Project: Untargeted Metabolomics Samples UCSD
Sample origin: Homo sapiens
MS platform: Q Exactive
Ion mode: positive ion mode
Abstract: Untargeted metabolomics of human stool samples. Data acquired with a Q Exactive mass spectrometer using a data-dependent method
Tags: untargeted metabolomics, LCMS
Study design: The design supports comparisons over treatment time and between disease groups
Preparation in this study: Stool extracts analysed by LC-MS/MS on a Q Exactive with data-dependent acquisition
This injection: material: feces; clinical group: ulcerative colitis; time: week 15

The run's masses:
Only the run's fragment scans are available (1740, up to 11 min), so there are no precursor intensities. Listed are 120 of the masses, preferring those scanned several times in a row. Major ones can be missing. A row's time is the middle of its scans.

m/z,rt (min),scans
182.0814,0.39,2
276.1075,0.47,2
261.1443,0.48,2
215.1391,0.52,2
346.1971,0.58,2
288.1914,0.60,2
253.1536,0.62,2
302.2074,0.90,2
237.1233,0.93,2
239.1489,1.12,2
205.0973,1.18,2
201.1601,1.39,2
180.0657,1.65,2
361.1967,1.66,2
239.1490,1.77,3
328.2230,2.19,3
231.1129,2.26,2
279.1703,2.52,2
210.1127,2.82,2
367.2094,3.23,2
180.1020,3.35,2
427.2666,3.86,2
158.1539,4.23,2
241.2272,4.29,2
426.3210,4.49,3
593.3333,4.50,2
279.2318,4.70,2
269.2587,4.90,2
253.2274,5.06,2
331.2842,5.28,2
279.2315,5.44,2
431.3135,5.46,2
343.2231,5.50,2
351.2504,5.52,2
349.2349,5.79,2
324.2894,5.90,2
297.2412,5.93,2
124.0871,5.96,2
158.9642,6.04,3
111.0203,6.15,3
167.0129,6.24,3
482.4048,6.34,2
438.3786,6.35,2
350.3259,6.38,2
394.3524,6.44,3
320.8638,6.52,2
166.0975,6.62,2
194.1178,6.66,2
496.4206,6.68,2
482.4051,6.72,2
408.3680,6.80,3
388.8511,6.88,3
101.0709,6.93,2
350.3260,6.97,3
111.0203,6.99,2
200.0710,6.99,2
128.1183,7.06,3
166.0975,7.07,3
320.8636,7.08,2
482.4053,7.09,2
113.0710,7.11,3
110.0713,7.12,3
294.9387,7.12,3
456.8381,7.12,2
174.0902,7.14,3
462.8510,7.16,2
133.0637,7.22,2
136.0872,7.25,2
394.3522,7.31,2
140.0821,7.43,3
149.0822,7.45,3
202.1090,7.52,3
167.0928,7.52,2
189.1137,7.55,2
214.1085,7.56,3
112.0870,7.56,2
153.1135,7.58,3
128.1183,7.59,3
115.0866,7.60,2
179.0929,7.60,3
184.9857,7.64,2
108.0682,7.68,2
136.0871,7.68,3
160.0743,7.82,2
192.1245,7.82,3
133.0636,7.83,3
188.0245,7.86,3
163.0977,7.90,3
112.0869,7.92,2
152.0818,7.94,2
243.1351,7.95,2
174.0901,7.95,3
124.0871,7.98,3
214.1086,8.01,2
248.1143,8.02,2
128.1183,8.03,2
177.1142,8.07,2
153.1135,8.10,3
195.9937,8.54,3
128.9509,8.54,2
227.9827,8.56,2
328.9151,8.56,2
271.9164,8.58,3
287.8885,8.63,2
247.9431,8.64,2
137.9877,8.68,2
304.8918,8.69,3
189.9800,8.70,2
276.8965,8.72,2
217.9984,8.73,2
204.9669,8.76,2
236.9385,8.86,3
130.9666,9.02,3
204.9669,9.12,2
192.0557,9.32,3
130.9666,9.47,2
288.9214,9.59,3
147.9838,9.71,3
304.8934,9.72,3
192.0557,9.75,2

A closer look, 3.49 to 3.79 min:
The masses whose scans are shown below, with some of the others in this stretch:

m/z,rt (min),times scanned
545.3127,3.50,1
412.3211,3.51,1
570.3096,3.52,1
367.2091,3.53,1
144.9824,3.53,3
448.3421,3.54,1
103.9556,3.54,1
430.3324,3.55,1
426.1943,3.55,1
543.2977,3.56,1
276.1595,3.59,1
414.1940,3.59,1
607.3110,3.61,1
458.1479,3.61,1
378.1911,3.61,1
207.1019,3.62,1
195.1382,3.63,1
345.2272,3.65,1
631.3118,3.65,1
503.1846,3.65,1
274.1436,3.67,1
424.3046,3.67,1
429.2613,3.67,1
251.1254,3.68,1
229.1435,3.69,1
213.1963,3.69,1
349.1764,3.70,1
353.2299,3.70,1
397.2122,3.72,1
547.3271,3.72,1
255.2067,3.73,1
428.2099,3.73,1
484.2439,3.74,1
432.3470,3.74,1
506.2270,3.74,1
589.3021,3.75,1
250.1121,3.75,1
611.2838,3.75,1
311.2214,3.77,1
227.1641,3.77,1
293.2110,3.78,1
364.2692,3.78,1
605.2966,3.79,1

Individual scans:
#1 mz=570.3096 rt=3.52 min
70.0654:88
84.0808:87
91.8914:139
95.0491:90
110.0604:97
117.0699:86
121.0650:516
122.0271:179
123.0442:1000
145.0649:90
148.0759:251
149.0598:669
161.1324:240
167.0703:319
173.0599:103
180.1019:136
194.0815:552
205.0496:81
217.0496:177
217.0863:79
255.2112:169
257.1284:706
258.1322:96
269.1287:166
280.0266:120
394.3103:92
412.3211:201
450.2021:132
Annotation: Ion C29H48NO8S+, likely [M+H]+ of C29H47NO8S; structure open. This scan alone may not settle the call.
Annotated peaks:
- 412.3211 C27H42NO2+
- 394.3103 C27H40NO+
- 255.2112 C19H27+
- 217.0863 C13H13O3+
- 217.0496 C12H9O4+
- 205.0496 C11H9O4+
- 194.0815 C10H12NO3+
- 180.1019 C10H14NO2+
- 173.0599 C11H9O2+
- 167.0703 C9H11O3+
- 161.1324 C12H17+
- 149.0598 C9H9O2+
- 148.0759 C9H10NO+
- 145.0649 C10H9O+
- 123.0442 C7H7O2+
- 122.0271 C3H8NO2S+
- 121.0650 C8H9O+
- 117.0699 C9H9+
- 110.0604 C6H8NO+
- 95.0491 C6H7O+
- 84.0808 C5H10N+
- 70.0654 C4H8N+

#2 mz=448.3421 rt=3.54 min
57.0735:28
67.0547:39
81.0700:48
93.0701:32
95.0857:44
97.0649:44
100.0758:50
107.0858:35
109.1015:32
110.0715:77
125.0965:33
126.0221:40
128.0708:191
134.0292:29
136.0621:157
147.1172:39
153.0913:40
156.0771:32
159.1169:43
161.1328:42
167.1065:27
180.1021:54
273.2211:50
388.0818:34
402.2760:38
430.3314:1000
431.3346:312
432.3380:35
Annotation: The ion is C27H46NO4+.
Annotated peaks:
- 430.3314 C27H44NO3+
- 273.2211 C19H29O+
- 180.1021 C10H14NO2+
- 161.1328 C12H17+
- 159.1169 C12H15+
- 128.0708 C6H10NO2+
- 100.0758 C5H10NO+
- 97.0649 C6H9O+
- 95.0857 C7H11+
- 81.0700 C6H9+

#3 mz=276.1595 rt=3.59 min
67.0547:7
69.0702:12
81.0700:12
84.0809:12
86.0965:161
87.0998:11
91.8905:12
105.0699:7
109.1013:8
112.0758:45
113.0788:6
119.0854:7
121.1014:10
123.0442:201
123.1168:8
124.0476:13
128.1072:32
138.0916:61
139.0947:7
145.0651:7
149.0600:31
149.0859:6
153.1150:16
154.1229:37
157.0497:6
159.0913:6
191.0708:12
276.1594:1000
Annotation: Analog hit: Piperanine | O=C(C=CCCc1ccc2c(c1)OCO2)N1CCCCC1 | [M+H]+ | delta -12.0000 | -C. (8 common, 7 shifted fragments) So [M+H]+ of C16H21NO3. Treat the relationship as a lead only.
Annotated peaks:
- 276.1594 precursor
- 191.0708 C11H11O3+
- 154.1229 C9H16NO+
- 149.0600 C9H9O2+
- 145.0651 C10H9O+
- 138.0916 C8H12NO+
- 128.1072 C7H14NO+
- 123.0442 C7H7O2+
- 112.0758 C6H10NO+
- 105.0699 C8H9+
- 86.0965 C5H12N+
- 84.0809 C5H10N+
- 69.0702 C5H9+

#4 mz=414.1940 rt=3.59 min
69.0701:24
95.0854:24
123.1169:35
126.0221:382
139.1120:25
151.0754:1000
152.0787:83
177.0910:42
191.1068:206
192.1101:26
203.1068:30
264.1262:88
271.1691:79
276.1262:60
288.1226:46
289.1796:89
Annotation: Ion C20H32NO6S+, likely [M+H]+ of C20H31NO6S; structure open. Class: Benzopyrans.
Annotated peaks:
- 289.1796 C18H25O3+
- 276.1262 C12H22NO4S+
- 271.1691 C18H23O2+
- 264.1262 C11H22NO4S+
- 191.1068 C12H15O2+
- 177.0910 C11H13O2+
- 151.0754 C9H11O2+
- 126.0221 C2H8NO3S+
Structure candidates for C20H31NO6S [M+H]+, most likely first:
- Cc1c(O)cc2c(c1C)OC(C)(CCCC(C)C(=O)NCCS(=O)(=O)O)CC2 (in silico) 0.23
- not listed 0.77

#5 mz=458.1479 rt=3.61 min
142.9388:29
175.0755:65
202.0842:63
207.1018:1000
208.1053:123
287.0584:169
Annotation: Ion C20H28NO9S+, likely [M+NH4]+ of C20H24O9S; structure open.
Annotated peaks:
- 287.0584 C12H15O6S+
- 207.1018 C12H15O3+
- 175.0755 C11H11O2+

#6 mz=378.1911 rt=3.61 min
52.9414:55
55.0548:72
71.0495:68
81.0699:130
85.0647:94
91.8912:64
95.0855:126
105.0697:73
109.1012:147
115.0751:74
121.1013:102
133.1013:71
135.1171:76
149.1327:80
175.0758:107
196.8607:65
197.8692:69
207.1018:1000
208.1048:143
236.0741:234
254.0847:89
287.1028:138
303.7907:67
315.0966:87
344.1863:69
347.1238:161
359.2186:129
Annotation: Tentative composition C20H28NO6+.
Annotated peaks:
- 207.1018 C12H15O3+
- 175.0758 C11H11O2+
- 149.1327 C11H17+
- 135.1171 C10H15+
- 133.1013 C10H13+
- 121.1013 C9H13+
- 115.0751 C6H11O2+
- 109.1012 C8H13+
- 105.0697 C8H9+
- 95.0855 C7H11+
- 85.0647 C5H9O+
- 81.0699 C6H9+
- 71.0495 C4H7O+
- 55.0548 C4H7+

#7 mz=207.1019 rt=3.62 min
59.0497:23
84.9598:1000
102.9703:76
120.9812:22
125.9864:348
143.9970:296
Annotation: Likely calcium adduct ion: CaC6H19N2O3+.

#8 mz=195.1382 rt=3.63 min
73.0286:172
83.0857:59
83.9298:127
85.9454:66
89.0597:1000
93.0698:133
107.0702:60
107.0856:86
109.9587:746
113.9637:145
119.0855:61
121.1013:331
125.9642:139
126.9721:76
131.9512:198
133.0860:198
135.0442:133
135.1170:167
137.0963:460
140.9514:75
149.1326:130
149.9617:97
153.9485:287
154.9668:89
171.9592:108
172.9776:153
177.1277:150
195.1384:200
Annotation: The ion is C12H19O2+. May be an in-source fragment.
Annotated peaks:
- 195.1384 precursor
- 177.1277 C12H17O+
- 149.1326 C11H17+
- 137.0963 C9H13O+
- 135.1170 C10H15+
- 121.1013 C9H13+
- 119.0855 C9H11+
- 107.0856 C8H11+
- 93.0698 C7H9+
- 83.0857 C6H11+
- 73.0286 C3H5O2+

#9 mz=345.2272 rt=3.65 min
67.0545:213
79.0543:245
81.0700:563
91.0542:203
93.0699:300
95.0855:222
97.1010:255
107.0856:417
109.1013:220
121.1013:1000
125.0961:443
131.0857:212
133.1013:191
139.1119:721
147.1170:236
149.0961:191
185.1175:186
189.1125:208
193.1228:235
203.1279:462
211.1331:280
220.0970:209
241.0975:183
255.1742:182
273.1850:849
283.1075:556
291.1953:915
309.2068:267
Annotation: Ion C18H33O6+, likely [M+H]+ of C18H32O6; structure open.
Annotated peaks:
- 309.2068 C18H29O4+
- 291.1953 C18H27O3+
- 273.1850 C18H25O2+
- 255.1742 C18H23O+
- 211.1331 C12H19O3+
- 203.1279 C10H19O4+
- 189.1125 C9H17O4+
- 185.1175 C10H17O3+
- 149.0961 C10H13O+
- 147.1170 C11H15+
- 139.1119 C9H15O+
- 133.1013 C10H13+
- 131.0857 C10H11+
- 125.0961 C8H13O+
- 121.1013 C9H13+
- 109.1013 C8H13+
- 107.0856 C8H11+
- 97.1010 C7H13+
- 95.0855 C7H11+
- 93.0699 C7H9+
- 91.0542 C7H7+
- 81.0700 C6H9+
- 79.0543 C6H7+
- 67.0545 C5H7+
Structure candidates for C18H32O6 [M+H]+, most likely first:
- delta14-9-PhytoF, CCC(O)C=CC(O)C1CC(O)C(CCCCCCCC(=O)O)O1 0.13
- FA 18:2+4O, CCC(O)C1CC(O)C(C=CC(O)CCCCCCCC(=O)O)O1 0.08
- delta10-13-PhytoF, CCC1OC(C(O)C=CC(O)CCCCCCCC(=O)O)CC1O 0.06
- delta14-10-PhytoF, CCC(O)C=CC1OC(C(O)CCCCCCCC(=O)O)CC1O 0.04
- not listed 0.69

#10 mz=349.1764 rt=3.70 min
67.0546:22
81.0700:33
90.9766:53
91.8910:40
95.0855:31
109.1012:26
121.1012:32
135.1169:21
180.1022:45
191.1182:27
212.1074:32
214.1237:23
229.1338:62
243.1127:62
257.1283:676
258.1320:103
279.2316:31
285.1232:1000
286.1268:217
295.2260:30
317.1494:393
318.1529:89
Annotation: Ion C18H25N2O5+, likely [M+H]+ of C18H24N2O5; structure open.
Annotated peaks:
- 317.1494 C17H21N2O4+
- 285.1232 C16H17N2O3+
- 257.1283 C15H17N2O2+
- 243.1127 C14H15N2O2+
- 229.1338 C14H17N2O+
- 180.1022 C10H14NO2+

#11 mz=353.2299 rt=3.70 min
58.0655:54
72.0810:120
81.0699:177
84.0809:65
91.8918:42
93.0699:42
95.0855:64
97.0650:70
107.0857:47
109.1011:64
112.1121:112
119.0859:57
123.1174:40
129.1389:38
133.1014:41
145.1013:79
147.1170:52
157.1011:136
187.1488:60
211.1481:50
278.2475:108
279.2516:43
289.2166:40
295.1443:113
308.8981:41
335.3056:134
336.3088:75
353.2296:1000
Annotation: Fragments with one fitting formula: 157.1011 C12H13+, 147.1170 C11H15+, 145.1013 C11H13+, 133.1014 C10H13+, 129.1389 C7H17N2+, 123.1174 C9H15+, 119.0859 C9H11+, 112.1121 C7H14N+, 109.1011 C8H13+, 107.0857 C8H11+, 97.0650 C6H9O+, 95.0855 C7H11+, 93.0699 C7H9+, 84.0809 C5H10N+, 81.0699 C6H9+, 72.0810 C4H10N+, 58.0655 C3H8N+.

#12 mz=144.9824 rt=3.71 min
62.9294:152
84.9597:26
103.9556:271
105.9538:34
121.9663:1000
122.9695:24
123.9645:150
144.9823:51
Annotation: Reads as inorganic or metal-containing ion.

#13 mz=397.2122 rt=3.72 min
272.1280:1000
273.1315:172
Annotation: The ion is C23H29N2O4+.
Annotated peaks:
- 272.1280 C16H18NO3+

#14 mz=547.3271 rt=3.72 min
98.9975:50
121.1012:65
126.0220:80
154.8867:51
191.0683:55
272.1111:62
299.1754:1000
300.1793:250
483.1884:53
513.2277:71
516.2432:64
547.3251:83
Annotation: Ion C32H43N4O4+, likely [M+H]+ of C32H42N4O4; structure open. This scan alone may not settle the call.
Annotated peaks:
- 547.3251 precursor
- 299.1754 C18H23N2O2+
- 121.1012 C9H13+

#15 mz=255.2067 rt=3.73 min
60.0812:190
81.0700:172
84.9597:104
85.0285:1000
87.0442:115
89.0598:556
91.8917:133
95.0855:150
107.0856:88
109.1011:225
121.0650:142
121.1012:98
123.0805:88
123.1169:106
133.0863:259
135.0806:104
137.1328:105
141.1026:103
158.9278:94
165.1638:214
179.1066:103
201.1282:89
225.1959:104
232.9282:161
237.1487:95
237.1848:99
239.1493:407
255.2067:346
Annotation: Tentative composition C14H27N2O2+. This scan alone may not settle the call.
Annotated peaks:
- 255.2067 precursor
- 225.1959 C13H25N2O+
- 165.1638 C12H21+
- 141.1026 C7H13N2O+
- 137.1328 C10H17+
- 135.0806 C9H11O+
- 123.1169 C9H15+
- 123.0805 C8H11O+
- 121.1012 C9H13+
- 121.0650 C8H9O+
- 109.1011 C8H13+
- 107.0856 C8H11+
- 95.0855 C7H11+
- 87.0442 C4H7O2+
- 85.0285 C4H5O2+
- 81.0700 C6H9+
- 60.0812 C3H10N+

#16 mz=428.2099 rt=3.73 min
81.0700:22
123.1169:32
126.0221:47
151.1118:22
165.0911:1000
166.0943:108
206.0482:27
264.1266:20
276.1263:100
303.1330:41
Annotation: Ion C21H34NO6S+, likely [M+H]+ of C21H33NO6S; structure open.
Annotated peaks:
- 276.1263 C12H22NO4S+
- 165.0911 C10H13O2+
- 126.0221 C2H8NO3S+
Structure candidates for C21H33NO6S [M+H]+, most likely first:
- Cc1c(C)c2c(c(C)c1O)CCC(C)(CCCC(C)C(=O)NCCS(=O)(=O)O)O2 (in silico) 0.23
- not listed 0.77

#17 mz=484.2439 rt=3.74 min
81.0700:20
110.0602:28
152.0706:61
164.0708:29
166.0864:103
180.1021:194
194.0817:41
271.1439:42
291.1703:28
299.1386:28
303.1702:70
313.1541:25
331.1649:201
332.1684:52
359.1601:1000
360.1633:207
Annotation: Ion C26H34N3O6+, likely [M+H]+ of C26H33N3O6; structure open.
Annotated peaks:
- 359.1601 C19H23N2O5+
- 331.1649 C18H23N2O4+
- 303.1702 C17H23N2O3+
- 271.1439 C16H19N2O2+
- 194.0817 C10H12NO3+
- 180.1021 C10H14NO2+
- 166.0864 C9H12NO2+
- 152.0706 C8H10NO2+

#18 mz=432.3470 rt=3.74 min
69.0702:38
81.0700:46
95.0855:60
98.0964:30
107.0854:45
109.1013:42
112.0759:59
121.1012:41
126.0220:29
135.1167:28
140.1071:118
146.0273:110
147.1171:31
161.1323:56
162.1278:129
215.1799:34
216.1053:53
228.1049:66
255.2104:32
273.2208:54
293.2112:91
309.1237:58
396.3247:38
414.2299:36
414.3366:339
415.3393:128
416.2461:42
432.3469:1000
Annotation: Ion C27H46NO3+, likely [M+H]+ of C27H45NO3; structure open.
Annotated peaks:
- 432.3469 precursor
- 414.3366 C27H44NO2+
- 293.2112 C18H29O3+
- 273.2208 C19H29O+
- 255.2104 C19H27+
- 215.1799 C16H23+
- 162.1278 C11H16N+
- 161.1323 C12H17+
- 147.1171 C11H15+
- 140.1071 C8H14NO+
- 135.1167 C10H15+
- 121.1012 C9H13+
- 112.0759 C6H10NO+
- 109.1013 C8H13+
- 107.0854 C8H11+
- 98.0964 C6H12N+
- 95.0855 C7H11+
- 81.0700 C6H9+
- 69.0702 C5H9+

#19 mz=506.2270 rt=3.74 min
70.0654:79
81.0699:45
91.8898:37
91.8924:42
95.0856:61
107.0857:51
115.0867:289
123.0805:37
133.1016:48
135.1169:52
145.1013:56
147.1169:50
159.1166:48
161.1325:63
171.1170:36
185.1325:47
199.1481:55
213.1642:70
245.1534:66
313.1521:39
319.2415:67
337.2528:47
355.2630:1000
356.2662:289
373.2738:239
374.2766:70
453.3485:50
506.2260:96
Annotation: Appears at about the same time as scan 17, and together they fit one molecule, C26H33N3O6, as [M+H]+ there and [M+Na]+ here. The ion is then C26H33N3NaO6+.

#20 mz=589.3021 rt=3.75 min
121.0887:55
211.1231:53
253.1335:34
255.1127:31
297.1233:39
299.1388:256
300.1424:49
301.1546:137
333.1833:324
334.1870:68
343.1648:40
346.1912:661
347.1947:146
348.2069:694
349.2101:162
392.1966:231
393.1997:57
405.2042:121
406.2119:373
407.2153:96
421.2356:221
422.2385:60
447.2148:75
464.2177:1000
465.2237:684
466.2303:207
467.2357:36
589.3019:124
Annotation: Ion C33H41N4O6+, likely [M+H]+ of C33H40N4O6; structure open.
Annotated peaks:
- 589.3019 precursor
- 464.2177 C26H30N3O5+
- 421.2356 C25H31N3O3+•
- 406.2119 C24H28N3O3+
- 405.2042 C24H27N3O3+•
- 392.1966 C23H26N3O3+
- 348.2069 C22H26N3O+
- 346.1912 C22H24N3O+
- 333.1833 C21H23N3O+•
- 301.1546 C17H21N2O3+
- 299.1388 C17H19N2O3+
- 211.1231 C14H15N2+
Structure candidates for C33H40N4O6 [M+H]+, most likely first:
- CC=C1C(=CC2=NC(=Cc3[nH]c(CC4NC(=O)C(CC)=C4C)c(C)c3CCC(=O)O)C(CCC(=O)O)=C2C)NC(=O)C1C (in silico) 0.10
- not listed 0.90

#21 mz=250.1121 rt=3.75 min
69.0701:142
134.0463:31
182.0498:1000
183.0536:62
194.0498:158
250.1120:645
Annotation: Tentatively N-(3-methylbut-2-enyl)-2-methylsulfanyl-7H-purin-6-amine, CSc1nc(NCC=C(C)C)c2[nH]cnc2n1 (C11H15N5S, [M+H]+).
Annotated peaks:
- 250.1120 precursor
- 194.0498 C7H8N5S+
- 182.0498 C6H8N5S+
- 69.0701 C5H9+
Structure candidates for C11H15N5S [M+H]+, most likely first:
- N-(3-methylbut-2-enyl)-2-methylsulfanyl-7H-purin-6-amine, CSc1nc(NCC=C(C)C)c2[nH]cnc2n1 0.62
- not listed 0.38

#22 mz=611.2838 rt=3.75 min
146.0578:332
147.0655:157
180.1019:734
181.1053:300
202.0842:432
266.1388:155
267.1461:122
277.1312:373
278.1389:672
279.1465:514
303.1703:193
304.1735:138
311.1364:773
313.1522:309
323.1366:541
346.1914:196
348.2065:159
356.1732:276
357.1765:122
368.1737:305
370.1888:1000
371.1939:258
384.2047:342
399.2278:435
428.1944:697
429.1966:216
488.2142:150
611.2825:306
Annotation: Elutes with scan 20, and together they fit one molecule, C33H40N4O6, as [M+H]+ there and [M+Na]+ here. So this ion is probably C33H40N4NaO6+.
Annotated peaks:
- 611.2825 precursor
- 488.2142 C26H31N3NaO5+
- 428.1944 C24H27N3NaO3+
- 399.2278 C23H31N2O4+
- 384.2047 C23H27N3NaO+
- 370.1888 C22H25N3NaO+
- 368.1737 C22H23N3NaO+
- 356.1732 C21H23N3NaO+
- 348.2065 C22H26N3O+
- 346.1914 C22H24N3O+
- 323.1366 C17H20N2NaO3+
- 313.1522 C16H22N2NaO3+
- 311.1364 C16H20N2NaO3+
- 304.1735 C12H27NNaO6+
- 303.1703 C17H23N2O3+
- 279.1465 C16H20N2NaO+
- 278.1389 C15H20NO4+
- 277.1312 C16H18N2NaO+
- 266.1388 C14H20NO4+
- 202.0842 C10H13NNaO2+
- 180.1019 C10H14NO2+
- 147.0655 C6H11O4+
- 146.0578 C7H9NNaO+
Structure candidates for C33H40N4O6 [M+Na]+, most likely first:
- CC=C1C(=Cc2[nH]c(C=C3N=C(CC4NC(=O)C(CC)=C4C)C(C)=C3CCC(=O)O)c(CCC(=O)O)c2C)NC(=O)C1C (in silico) 0.10
- not listed 0.90

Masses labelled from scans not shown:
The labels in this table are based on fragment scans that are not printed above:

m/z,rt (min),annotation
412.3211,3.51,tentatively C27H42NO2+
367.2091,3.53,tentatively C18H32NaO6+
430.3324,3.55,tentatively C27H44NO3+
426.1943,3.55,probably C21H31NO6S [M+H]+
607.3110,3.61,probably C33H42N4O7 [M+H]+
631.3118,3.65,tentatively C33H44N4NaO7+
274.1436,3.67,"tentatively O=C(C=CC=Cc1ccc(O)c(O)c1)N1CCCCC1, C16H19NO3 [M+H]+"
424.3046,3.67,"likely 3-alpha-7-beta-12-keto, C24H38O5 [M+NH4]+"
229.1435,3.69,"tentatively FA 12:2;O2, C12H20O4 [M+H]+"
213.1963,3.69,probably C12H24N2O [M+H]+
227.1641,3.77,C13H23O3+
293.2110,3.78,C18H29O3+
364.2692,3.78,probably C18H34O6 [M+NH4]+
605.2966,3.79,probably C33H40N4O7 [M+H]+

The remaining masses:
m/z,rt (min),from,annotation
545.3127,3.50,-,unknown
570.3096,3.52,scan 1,probably C29H47NO8S [M+H]+
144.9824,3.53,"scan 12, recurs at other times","probably an inorganic or metal-containing ion (perhaps background, or a peak's tail)"
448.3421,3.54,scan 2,C27H46NO4+
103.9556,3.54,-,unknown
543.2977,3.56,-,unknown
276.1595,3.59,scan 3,probably C16H21NO3 [M+H]+
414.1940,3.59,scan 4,probably C20H31NO6S [M+H]+
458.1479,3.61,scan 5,probably C20H24O9S [M+NH4]+
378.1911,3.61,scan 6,tentatively C20H28NO6+
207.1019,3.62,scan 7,probably a calcium adduct ion
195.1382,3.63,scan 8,C12H19O2+
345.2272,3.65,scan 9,probably C18H32O6 [M+H]+
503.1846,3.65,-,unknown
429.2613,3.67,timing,probably [M+Na]+ of the molecule that gives 424.3046 (likely 3-alpha-7-beta-12-keto)
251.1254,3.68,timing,probably [M+Na]+ of the molecule that gives 229.1435 (tentatively FA 12:2;O2)
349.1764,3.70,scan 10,probably C18H24N2O5 [M+H]+
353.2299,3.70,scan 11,unknown
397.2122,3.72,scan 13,C23H29N2O4+
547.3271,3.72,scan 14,probably C32H42N4O4 [M+H]+
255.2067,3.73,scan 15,tentatively C14H27N2O2+
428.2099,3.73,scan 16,probably C21H33NO6S [M+H]+
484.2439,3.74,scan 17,probably C26H33N3O6 [M+H]+
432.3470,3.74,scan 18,probably C27H45NO3 [M+H]+
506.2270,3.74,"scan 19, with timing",probably [M+Na]+ of the molecule that gives 484.2439 (C26H33N3O6)
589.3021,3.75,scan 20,probably C33H40N4O6 [M+H]+
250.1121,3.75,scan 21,"tentatively N-(3-methylbut-2-enyl)-2-methylsulfanyl-7H-purin-6-amine, C11H15N5S [M+H]+"
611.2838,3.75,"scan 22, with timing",probably [M+Na]+ of the molecule that gives 589.3021 (C33H40N4O6)
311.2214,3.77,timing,probably [M+H-2H2O]+ of the molecule that gives 364.2692 (C18H34O6)

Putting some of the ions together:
- At 3.67 min, 2 masses probably come from one molecule, likely 3-alpha-7-beta-12-keto (C24H38O5): 424.3046 [M+NH4]+ and 429.2613 [M+Na]+.
- At 3.69 min, 2 masses probably come from one molecule, tentatively FA 12:2;O2 (C12H20O4): 229.1435 [M+H]+ and 251.1254 [M+Na]+.
- At 3.74 min, 2 masses probably come from one molecule, C26H33N3O6: 484.2439 [M+H]+ and 506.2270 [M+Na]+.
- At 3.75 min, 2 masses probably come from one molecule, C33H40N4O6: 589.3021 [M+H]+ and 611.2838 [M+Na]+.
- At 3.78 min, 2 masses probably come from one molecule, C18H34O6: 364.2692 [M+NH4]+ and 311.2214 [M+H-2H2O]+.